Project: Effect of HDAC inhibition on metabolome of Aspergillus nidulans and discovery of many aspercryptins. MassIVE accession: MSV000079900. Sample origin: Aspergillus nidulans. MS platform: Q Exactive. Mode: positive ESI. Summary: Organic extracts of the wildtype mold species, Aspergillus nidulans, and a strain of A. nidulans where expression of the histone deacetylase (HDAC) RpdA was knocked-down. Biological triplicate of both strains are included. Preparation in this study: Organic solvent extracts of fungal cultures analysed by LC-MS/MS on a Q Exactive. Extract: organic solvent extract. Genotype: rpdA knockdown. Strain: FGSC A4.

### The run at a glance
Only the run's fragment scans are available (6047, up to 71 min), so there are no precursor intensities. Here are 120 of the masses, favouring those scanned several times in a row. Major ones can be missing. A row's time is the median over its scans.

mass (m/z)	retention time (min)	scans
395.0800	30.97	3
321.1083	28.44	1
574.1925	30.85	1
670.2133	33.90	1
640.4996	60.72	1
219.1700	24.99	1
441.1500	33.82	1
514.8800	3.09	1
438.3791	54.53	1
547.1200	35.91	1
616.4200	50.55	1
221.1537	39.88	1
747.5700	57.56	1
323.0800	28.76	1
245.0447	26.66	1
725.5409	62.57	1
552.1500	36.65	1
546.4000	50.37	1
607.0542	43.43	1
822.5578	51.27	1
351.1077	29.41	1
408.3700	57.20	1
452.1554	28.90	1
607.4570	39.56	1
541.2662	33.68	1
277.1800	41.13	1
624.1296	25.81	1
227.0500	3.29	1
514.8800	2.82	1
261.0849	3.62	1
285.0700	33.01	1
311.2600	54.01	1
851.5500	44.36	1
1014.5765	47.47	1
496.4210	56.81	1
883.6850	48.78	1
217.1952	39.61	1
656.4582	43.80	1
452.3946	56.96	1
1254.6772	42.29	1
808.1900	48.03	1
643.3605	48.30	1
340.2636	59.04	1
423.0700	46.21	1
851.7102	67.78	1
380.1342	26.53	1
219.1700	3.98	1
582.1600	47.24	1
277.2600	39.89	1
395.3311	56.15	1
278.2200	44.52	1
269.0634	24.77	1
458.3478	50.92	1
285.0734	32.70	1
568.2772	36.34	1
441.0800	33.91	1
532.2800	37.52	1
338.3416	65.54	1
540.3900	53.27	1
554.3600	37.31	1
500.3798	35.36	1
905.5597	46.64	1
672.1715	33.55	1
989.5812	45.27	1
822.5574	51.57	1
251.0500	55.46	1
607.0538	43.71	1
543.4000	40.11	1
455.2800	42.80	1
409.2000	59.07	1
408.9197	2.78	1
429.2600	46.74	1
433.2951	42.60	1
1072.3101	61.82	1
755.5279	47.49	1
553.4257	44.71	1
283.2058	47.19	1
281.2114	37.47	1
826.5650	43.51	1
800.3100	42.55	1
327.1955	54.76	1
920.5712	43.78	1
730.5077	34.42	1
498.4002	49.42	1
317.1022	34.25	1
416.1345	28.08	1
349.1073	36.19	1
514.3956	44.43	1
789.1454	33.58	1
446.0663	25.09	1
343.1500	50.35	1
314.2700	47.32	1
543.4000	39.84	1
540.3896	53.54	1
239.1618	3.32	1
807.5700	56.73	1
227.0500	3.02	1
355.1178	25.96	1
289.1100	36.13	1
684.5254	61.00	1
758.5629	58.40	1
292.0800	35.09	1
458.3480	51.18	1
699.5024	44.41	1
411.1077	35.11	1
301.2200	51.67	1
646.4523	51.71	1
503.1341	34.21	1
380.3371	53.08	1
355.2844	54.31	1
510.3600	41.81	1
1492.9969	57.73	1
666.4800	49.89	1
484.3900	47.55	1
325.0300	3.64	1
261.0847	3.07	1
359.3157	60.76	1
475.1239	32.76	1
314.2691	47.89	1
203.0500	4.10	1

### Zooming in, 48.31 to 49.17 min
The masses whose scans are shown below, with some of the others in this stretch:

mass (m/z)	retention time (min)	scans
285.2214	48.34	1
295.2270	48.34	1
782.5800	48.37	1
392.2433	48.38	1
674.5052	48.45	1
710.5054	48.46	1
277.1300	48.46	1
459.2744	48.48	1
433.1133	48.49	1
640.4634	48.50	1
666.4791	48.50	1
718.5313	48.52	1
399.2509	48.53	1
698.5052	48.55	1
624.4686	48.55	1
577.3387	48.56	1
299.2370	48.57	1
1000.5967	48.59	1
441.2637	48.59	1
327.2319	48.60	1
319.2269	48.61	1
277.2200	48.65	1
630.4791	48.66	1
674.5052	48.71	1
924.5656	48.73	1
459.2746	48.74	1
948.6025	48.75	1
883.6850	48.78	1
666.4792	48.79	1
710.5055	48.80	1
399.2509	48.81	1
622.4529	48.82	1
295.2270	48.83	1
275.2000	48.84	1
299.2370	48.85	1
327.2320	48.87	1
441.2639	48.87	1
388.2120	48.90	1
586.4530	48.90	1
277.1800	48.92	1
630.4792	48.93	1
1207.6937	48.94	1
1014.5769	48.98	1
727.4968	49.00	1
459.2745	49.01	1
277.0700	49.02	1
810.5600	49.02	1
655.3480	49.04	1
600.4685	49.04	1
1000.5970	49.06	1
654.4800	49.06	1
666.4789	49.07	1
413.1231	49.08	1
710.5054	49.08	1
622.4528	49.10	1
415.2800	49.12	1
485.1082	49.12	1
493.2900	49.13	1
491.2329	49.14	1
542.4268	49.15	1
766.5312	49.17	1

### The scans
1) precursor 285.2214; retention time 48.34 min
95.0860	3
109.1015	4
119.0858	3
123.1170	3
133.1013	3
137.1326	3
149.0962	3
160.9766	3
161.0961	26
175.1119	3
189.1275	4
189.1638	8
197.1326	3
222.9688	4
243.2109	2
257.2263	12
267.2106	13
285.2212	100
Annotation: The ion is C20H29O+. Estimated probability 1.00.
Peak assignments:
- 285.2212: precursor
- 267.2106: C20H27+
- 257.2263: C19H29+
- 243.2109: C18H27+
- 197.1326: C15H17+
- 189.1638: C14H21+
- 189.1275: C13H17O+
- 175.1119: C12H15O+
- 161.0961: C11H13O+
- 149.0962: C10H13O+
- 137.1326: C10H17+
- 133.1013: C10H13+
- 123.1170: C9H15+
- 119.0858: C9H11+
- 109.1015: C8H13+
- 95.0860: C7H11+

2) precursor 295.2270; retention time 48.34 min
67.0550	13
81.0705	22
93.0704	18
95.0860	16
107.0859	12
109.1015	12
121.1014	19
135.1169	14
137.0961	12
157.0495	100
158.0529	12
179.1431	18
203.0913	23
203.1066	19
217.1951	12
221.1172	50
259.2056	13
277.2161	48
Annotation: The ion is C18H31O3+. Estimated probability 1.00.
Peak assignments:
- 259.2056: C18H27O+
- 217.1951: C16H25+
- 179.1431: C12H19O+
- 137.0961: C9H13O+
- 135.1169: C10H15+
- 121.1014: C9H13+
- 109.1015: C8H13+
- 107.0859: C8H11+
- 95.0860: C7H11+
- 93.0704: C7H9+
- 81.0705: C6H9+
- 67.0550: C5H7+

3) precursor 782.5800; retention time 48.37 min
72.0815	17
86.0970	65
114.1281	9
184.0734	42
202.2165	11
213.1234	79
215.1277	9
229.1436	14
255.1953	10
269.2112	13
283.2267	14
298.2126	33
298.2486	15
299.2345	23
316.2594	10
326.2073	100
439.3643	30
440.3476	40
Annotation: Low-mass fragments fit 114.1281 C7H16N+, 86.0970 C5H12N+, 72.0815 C4H10N+.

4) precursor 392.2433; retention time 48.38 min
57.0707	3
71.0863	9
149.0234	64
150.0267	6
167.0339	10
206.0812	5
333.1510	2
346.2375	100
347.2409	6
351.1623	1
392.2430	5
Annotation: Tentative composition C22H34NO5+.

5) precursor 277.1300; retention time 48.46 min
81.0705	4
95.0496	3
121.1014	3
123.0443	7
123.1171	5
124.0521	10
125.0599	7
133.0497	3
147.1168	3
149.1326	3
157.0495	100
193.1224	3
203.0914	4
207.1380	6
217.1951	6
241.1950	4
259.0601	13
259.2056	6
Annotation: [M+H]+ of C12H20O7; a weak lead is Triethyl citrate, CCOC(=O)CC(O)(CC(=O)OCC)C(=O)OCC or something close to it. Estimated probability 0.58.
Peak assignments:
- 157.0495: C7H9O4+
- 125.0599: C7H9O2+
- 124.0521: C7H8O2+•
- 123.1171: C9H15+
- 123.0443: C7H7O2+
Structure candidates for C12H20O7 [M+H]+, most likely first:
- Triethyl citrate, CCOC(=O)CC(O)(CC(=O)OCC)C(=O)OCC, p=12%
- none of these, p=88%

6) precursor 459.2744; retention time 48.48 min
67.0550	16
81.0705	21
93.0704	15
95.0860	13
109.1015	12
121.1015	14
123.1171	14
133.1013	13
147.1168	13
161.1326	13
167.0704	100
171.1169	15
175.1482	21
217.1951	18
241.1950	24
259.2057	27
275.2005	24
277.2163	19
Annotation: The ion is C27H39O6+. Estimated probability 0.97.
Peak assignments:
- 277.2163: C18H29O2+
- 275.2005: C18H27O2+
- 259.2057: C18H27O+
- 241.1950: C18H25+
- 217.1951: C16H25+
- 175.1482: C13H19+
- 171.1169: C13H15+
- 167.0704: C9H11O3+
- 161.1326: C12H17+
- 147.1168: C11H15+
- 133.1013: C10H13+
- 123.1171: C9H15+
- 121.1015: C9H13+
- 109.1015: C8H13+
- 95.0860: C7H11+
- 93.0704: C7H9+
- 81.0705: C6H9+
- 67.0550: C5H7+

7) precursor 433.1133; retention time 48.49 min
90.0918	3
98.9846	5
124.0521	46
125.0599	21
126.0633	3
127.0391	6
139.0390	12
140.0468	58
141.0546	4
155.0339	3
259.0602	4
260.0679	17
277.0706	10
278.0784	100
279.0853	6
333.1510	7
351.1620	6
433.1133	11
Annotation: Tentative composition C21H21O10+. Estimated probability 0.63.
Peak assignments:
- 433.1133: precursor
- 260.0679: C14H12O5+•
- 259.0602: C14H11O5+
- 140.0468: C7H8O3+•
- 139.0390: C7H7O3+
- 127.0391: C6H7O3+
- 125.0599: C7H9O2+
- 124.0521: C7H8O2+•

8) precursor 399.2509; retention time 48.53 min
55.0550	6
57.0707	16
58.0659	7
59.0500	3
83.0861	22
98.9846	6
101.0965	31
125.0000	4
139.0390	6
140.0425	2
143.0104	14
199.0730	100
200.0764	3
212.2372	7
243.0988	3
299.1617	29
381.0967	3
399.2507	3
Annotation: Tri(butoxyethyl)phosphate, C18H39O7P, [M+H]+, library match (level 2). SMILES CCCCOCCOP(=O)(OCCOCCCC)OCCOCCCC Stereochemistry is not determined.
Peak assignments:
- 399.2507: precursor
- 199.0730: C6H16O5P+
- 143.0104: C2H8O5P+
- 125.0000: C2H6O4P+
- 101.0965: C6H13O+
- 98.9846: H4O4P+
- 83.0861: C6H11+
- 59.0500: C3H7O+
- 57.0707: C4H9+

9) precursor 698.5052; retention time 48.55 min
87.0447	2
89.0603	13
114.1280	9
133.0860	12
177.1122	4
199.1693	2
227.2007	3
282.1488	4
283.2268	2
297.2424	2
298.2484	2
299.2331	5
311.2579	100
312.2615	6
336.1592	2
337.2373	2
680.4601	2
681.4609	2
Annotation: Tentative composition C35H72NO12+.

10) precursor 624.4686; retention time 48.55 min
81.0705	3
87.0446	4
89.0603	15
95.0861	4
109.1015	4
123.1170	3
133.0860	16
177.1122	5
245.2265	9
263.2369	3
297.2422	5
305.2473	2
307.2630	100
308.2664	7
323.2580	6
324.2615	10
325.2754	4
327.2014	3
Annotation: C32H66NO10+; most likely C32H62O10 as [M+NH4]+. No structure assigned.

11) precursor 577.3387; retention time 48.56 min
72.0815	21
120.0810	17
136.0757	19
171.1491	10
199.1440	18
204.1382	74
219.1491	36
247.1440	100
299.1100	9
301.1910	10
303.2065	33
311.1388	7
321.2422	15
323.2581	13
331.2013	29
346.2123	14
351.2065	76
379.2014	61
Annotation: C33H45N4O5+; most likely C33H44N4O5 as [M+H]+. No structure assigned. Estimated probability 0.99. Likely class: Carboxylic acids and derivatives.
Peak assignments:
- 351.2065: C19H29NO5+•
- 321.2422: C18H31N3O2+•
- 301.1910: C18H25N2O2+
- 247.1440: C14H19N2O2+
- 219.1491: C13H19N2O+
- 204.1382: C13H18NO+
- 199.1440: C10H19N2O2+
- 171.1491: C9H19N2O+
- 136.0757: C8H10NO+
- 120.0810: C8H10N+
- 72.0815: C4H10N+
Structure candidates for C33H44N4O5 [M+H]+, most likely first:
- CC(C)=CCOc1ccc(CC2NC(=O)C(C(C)C)NC(=O)C(C(C)C)NC(=O)C(Cc3ccccc3)NC2=O)cc1 (in silico), p=10%
- CC(C)=CCOc1ccc(CC2NC(=O)C(Cc3ccccc3)NC(=O)C(C(C)C)NC(=O)C(C(C)C)NC2=O)cc1 (in silico), p=4%
- none of these, p=86%

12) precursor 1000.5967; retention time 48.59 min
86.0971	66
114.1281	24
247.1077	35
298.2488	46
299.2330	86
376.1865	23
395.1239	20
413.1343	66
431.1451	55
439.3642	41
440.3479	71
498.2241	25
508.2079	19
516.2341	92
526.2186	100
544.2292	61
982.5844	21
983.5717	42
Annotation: Losses from the precursor: NH3 to 983.5717. Low-mass fragments fit 114.1281 C7H16N+, 86.0971 C5H12N+. Often a marker: 86.0971 (leucine or isoleucine immonium); isomers are possible.

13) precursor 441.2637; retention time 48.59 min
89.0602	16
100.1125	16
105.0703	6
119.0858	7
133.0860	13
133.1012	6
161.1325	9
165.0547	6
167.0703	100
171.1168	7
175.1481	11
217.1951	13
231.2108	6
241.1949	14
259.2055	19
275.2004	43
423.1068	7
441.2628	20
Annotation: Tentative composition C27H37O5+. Estimated probability 0.65.
Peak assignments:
- 441.2628: precursor
- 241.1949: C18H25+
- 231.2108: C17H27+
- 217.1951: C16H25+
- 175.1481: C13H19+
- 171.1168: C13H15+
- 167.0703: C9H11O3+
- 165.0547: C9H9O3+
- 161.1325: C12H17+
- 133.1012: C10H13+
- 119.0858: C9H11+
- 105.0703: C8H9+

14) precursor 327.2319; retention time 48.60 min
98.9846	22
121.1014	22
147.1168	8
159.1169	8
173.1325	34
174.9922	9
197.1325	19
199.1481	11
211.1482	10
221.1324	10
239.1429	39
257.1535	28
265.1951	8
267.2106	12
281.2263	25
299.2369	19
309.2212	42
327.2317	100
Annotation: The ion is C22H31O2+. Estimated probability 1.00.
Peak assignments:
- 327.2317: precursor
- 309.2212: C22H29O+
- 299.2369: C21H31O+
- 265.1951: C20H25+
- 257.1535: C17H21O2+
- 239.1429: C17H19O+
- 211.1482: C16H19+
- 199.1481: C15H19+
- 197.1325: C15H17+
- 173.1325: C13H17+
- 159.1169: C12H15+
- 147.1168: C11H15+
- 121.1014: C9H13+

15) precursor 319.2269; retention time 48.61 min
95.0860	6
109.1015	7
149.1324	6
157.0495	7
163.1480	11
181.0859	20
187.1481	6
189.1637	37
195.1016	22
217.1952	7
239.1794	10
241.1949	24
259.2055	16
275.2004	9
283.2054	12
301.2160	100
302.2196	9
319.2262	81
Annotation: The ion is C20H31O3+. Estimated probability 1.00.
Peak assignments:
- 319.2262: precursor
- 259.2055: C18H27O+
- 241.1949: C18H25+
- 239.1794: C18H23+
- 217.1952: C16H25+
- 195.1016: C11H15O3+
- 189.1637: C14H21+
- 187.1481: C14H19+
- 181.0859: C10H13O3+
- 163.1480: C12H19+
- 149.1324: C11H17+
- 109.1015: C8H13+
- 95.0860: C7H11+

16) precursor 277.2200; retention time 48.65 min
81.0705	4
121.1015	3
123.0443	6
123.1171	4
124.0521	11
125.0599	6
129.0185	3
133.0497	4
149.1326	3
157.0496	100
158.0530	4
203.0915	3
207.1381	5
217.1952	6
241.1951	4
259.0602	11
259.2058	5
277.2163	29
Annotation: Unassigned.

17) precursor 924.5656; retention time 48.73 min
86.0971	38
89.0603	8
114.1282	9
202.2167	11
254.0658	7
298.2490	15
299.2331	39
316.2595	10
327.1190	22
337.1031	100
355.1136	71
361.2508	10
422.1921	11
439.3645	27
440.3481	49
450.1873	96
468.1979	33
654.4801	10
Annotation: Low-mass fragments fit 114.1282 C7H16N+, 89.0603 C4H9O2+, 86.0971 C5H12N+. Often a marker: 86.0971 (leucine or isoleucine immonium); isomers are possible.

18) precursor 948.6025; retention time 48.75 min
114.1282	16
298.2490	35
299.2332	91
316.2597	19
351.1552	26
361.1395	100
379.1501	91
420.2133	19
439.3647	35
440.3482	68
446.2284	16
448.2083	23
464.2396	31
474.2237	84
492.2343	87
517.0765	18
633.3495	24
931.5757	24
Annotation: Low-mass fragments fit 114.1282 C7H16N+.

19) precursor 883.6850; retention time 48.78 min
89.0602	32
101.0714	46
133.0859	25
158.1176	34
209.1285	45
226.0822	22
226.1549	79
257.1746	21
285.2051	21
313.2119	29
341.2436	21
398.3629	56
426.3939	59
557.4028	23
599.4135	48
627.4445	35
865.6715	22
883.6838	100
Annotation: Low-mass fragments fit 133.0859 C6H13O3+, 101.0714 C4H9N2O+, 89.0602 C4H9O2+. Often a marker: 133.0859 (polyethylene glycol unit), 89.0602 (polyethylene glycol unit); isomers are possible.

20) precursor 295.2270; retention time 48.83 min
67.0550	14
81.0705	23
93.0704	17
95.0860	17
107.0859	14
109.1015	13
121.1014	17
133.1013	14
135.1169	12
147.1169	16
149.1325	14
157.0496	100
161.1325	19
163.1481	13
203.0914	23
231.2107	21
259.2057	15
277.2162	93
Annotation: The ion is C18H31O3+. Estimated probability 1.00.
Peak assignments:
- 277.2162: C18H29O2+
- 259.2057: C18H27O+
- 231.2107: C17H27+
- 163.1481: C12H19+
- 161.1325: C12H17+
- 149.1325: C11H17+
- 147.1169: C11H15+
- 135.1169: C10H15+
- 133.1013: C10H13+
- 121.1014: C9H13+
- 109.1015: C8H13+
- 107.0859: C8H11+
- 95.0860: C7H11+
- 93.0704: C7H9+
- 81.0705: C6H9+
- 67.0550: C5H7+

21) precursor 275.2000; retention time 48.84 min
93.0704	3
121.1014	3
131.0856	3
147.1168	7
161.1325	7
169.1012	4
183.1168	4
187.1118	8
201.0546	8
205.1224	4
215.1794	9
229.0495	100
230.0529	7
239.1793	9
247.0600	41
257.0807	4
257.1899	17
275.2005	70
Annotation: Losses from the precursor: H2O to 257.1899. Low-mass fragments fit 161.1325 C12H17+, 147.1168 C11H15+.

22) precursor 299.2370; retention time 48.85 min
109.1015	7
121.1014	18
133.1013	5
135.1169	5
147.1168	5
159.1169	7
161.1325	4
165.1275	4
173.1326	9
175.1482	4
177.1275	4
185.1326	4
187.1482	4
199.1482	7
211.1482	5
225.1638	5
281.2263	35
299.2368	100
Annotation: The ion is C21H31O+. Estimated probability 1.00.
Peak assignments:
- 299.2368: precursor
- 281.2263: C21H29+
- 225.1638: C17H21+
- 211.1482: C16H19+
- 199.1482: C15H19+
- 187.1482: C14H19+
- 185.1326: C14H17+
- 177.1275: C12H17O+
- 175.1482: C13H19+
- 173.1326: C13H17+
- 165.1275: C11H17O+
- 161.1325: C12H17+
- 159.1169: C12H15+
- 147.1168: C11H15+
- 135.1169: C10H15+
- 133.1013: C10H13+
- 121.1014: C9H13+
- 109.1015: C8H13+

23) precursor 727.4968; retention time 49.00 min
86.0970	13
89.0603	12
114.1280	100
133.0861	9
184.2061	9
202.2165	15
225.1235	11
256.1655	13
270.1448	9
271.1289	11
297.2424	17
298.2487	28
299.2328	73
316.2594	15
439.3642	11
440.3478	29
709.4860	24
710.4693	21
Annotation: Tentative composition C36H67N6O9+. Estimated probability 0.59.
Peak assignments:
- 709.4860: C36H65N6O8+
- 440.3478: C22H44N6O3+•
- 439.3642: C24H47N4O3+
- 271.1289: C12H19N2O5+
- 256.1655: C12H22N3O3+
- 225.1235: C11H17N2O3+
- 202.2165: C12H28NO+
- 184.2061: C12H26N+
- 114.1280: C7H16N+
- 86.0970: C5H12N+

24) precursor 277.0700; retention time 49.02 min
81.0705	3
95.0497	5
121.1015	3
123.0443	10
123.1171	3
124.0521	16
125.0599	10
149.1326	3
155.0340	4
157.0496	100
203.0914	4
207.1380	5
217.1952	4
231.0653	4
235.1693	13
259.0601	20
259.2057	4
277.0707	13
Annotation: Tentative composition C14H13O6+. Possibly formed in the source. Estimated probability 0.79.
Peak assignments:
- 277.0707: precursor
- 259.0601: C14H11O5+
- 231.0653: C13H11O4+
- 157.0496: C7H9O4+
- 125.0599: C7H9O2+
- 124.0521: C7H8O2+•
- 123.0443: C7H7O2+
- 95.0497: C6H7O+

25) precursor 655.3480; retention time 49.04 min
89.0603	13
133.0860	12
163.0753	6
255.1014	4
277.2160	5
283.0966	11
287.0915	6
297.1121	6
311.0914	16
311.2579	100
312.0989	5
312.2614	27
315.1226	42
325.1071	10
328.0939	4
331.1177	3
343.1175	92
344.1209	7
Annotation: Low-mass fragments fit 133.0860 C6H13O3+, 89.0603 C4H9O2+.

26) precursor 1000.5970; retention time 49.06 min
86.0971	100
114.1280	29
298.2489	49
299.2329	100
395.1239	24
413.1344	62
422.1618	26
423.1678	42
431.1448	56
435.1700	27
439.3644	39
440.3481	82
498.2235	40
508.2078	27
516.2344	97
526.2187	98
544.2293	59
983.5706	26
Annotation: Low-mass fragments fit 114.1280 C7H16N+, 86.0971 C5H12N+. Often a marker: 86.0971 (leucine or isoleucine immonium); isomers are possible.

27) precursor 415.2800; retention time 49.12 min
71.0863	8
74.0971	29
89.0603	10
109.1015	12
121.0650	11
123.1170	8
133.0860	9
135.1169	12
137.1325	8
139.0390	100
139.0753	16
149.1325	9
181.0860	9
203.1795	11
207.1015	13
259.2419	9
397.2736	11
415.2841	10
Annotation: Low-mass fragments fit 149.1325 C11H17+, 137.1325 C10H17+, 135.1169 C10H15+, 133.0860 C6H13O3+, 123.1170 C9H15+, 121.0650 C8H9O+, 109.1015 C8H13+, 89.0603 C4H9O2+, 74.0971 C4H12N+, 71.0863 C5H11+.

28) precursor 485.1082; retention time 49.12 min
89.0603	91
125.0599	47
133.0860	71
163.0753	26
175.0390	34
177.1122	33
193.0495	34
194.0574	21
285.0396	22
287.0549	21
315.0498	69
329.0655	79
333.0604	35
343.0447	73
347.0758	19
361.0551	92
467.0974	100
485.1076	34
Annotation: C24H21O11+; most likely C24H20O11 as [M+H]+. No structure assigned. Estimated probability 0.96.
Peak assignments:
- 485.1076: precursor
- 467.0974: C24H19O10+
- 333.0604: C16H13O8+
- 329.0655: C17H13O7+
- 285.0396: C15H9O6+
- 194.0574: C10H10O4+•
- 193.0495: C10H9O4+
- 175.0390: C10H7O3+
- 163.0753: C10H11O2+
- 125.0599: C7H9O2+
- 89.0603: C4H9O2+

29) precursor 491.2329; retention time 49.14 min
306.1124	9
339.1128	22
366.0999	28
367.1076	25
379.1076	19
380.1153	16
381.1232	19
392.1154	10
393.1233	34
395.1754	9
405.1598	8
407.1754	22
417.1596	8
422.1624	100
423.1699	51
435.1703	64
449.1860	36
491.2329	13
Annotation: The ion is C32H31N2O3+. Estimated probability 0.99. Likely class: Prenol lipids.
Peak assignments:
- 491.2329: precursor
- 449.1860: C29H25N2O3+
- 435.1703: C28H23N2O3+
- 422.1624: C27H22N2O3+•
- 407.1754: C27H23N2O2+
- 405.1598: C27H21N2O2+
- 395.1754: C26H23N2O2+
- 393.1233: C25H17N2O3+
- 379.1076: C24H15N2O3+
- 367.1076: C23H15N2O3+
- 366.0999: C23H14N2O3+•
- 339.1128: C22H15N2O2+
- 306.1124: C19H16NO3+

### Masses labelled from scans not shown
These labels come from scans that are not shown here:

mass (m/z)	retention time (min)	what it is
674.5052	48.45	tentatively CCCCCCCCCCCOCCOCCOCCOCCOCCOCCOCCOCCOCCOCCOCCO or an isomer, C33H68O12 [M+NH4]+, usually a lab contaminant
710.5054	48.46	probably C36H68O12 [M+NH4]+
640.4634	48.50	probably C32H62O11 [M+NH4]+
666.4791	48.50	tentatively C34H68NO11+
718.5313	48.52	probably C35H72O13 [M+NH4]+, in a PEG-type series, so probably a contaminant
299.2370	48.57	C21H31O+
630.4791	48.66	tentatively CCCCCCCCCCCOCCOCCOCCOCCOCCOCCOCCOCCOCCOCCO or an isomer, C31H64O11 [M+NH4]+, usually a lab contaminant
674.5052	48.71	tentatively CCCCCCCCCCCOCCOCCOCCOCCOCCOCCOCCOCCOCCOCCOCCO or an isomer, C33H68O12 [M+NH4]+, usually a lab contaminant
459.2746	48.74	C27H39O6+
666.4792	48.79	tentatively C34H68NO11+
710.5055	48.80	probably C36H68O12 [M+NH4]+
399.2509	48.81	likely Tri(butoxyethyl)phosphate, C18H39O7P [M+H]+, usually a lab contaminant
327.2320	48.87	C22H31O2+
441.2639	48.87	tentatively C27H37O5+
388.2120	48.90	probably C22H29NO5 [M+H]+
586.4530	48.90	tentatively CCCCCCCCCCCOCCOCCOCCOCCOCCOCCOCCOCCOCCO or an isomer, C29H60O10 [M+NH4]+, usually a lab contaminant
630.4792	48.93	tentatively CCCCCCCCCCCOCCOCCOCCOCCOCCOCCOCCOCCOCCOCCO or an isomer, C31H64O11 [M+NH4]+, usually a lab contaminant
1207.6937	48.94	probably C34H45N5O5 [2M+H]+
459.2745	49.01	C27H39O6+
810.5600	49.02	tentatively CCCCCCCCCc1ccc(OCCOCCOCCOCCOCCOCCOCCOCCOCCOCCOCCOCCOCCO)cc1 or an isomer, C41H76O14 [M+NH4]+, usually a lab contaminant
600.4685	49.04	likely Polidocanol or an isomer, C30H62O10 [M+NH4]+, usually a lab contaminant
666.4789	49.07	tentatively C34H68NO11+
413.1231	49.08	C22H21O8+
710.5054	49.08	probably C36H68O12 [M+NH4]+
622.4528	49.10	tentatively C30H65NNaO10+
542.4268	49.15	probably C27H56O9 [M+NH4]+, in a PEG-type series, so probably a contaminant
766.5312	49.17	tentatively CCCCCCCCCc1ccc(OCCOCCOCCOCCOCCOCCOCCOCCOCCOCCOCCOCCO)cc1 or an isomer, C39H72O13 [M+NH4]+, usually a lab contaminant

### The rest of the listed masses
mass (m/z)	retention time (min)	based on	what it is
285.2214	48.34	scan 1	C20H29O+
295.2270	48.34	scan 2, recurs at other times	C18H31O3+ (perhaps background, or a peak's tail)
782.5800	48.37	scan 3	unlabelled
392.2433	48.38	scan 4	tentatively C22H34NO5+
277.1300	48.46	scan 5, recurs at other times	tentatively Triethyl citrate or an isomer, C12H20O7 [M+H]+, usually a lab contaminant (perhaps background, or a peak's tail)
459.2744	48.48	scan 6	C27H39O6+
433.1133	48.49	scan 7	tentatively C21H21O10+
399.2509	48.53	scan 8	putatively Tri(butoxyethyl)phosphate, C18H39O7P [M+H]+, usually a lab contaminant
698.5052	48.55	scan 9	tentatively C35H72NO12+
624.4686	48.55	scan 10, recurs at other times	probably C32H62O10 [M+NH4]+ (perhaps background, or a peak's tail)
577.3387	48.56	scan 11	probably C33H44N4O5 [M+H]+
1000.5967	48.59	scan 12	unlabelled
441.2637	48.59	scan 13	tentatively C27H37O5+
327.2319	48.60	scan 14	C22H31O2+
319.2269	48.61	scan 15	C20H31O3+
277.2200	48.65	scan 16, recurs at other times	unlabelled (perhaps background, or a peak's tail)
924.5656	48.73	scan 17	unlabelled
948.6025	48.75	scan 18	unlabelled
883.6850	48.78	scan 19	unlabelled
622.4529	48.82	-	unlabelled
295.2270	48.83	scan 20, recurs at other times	C18H31O3+ (perhaps background, or a peak's tail)
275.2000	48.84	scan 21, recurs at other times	unlabelled (perhaps background, or a peak's tail)
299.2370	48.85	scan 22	C21H31O+
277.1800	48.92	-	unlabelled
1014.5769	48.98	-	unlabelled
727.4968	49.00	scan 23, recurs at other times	tentatively C36H67N6O9+ (perhaps background, or a peak's tail)
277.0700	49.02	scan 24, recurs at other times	tentatively C14H13O6+ (perhaps background, or a peak's tail)
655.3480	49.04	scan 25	unlabelled
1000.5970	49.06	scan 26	unlabelled
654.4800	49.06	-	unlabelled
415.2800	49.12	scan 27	unlabelled
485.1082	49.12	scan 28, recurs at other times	probably C24H20O11 [M+H]+ (perhaps background, or a peak's tail)
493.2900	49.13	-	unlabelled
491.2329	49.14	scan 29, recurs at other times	C32H31N2O3+ (perhaps background, or a peak's tail)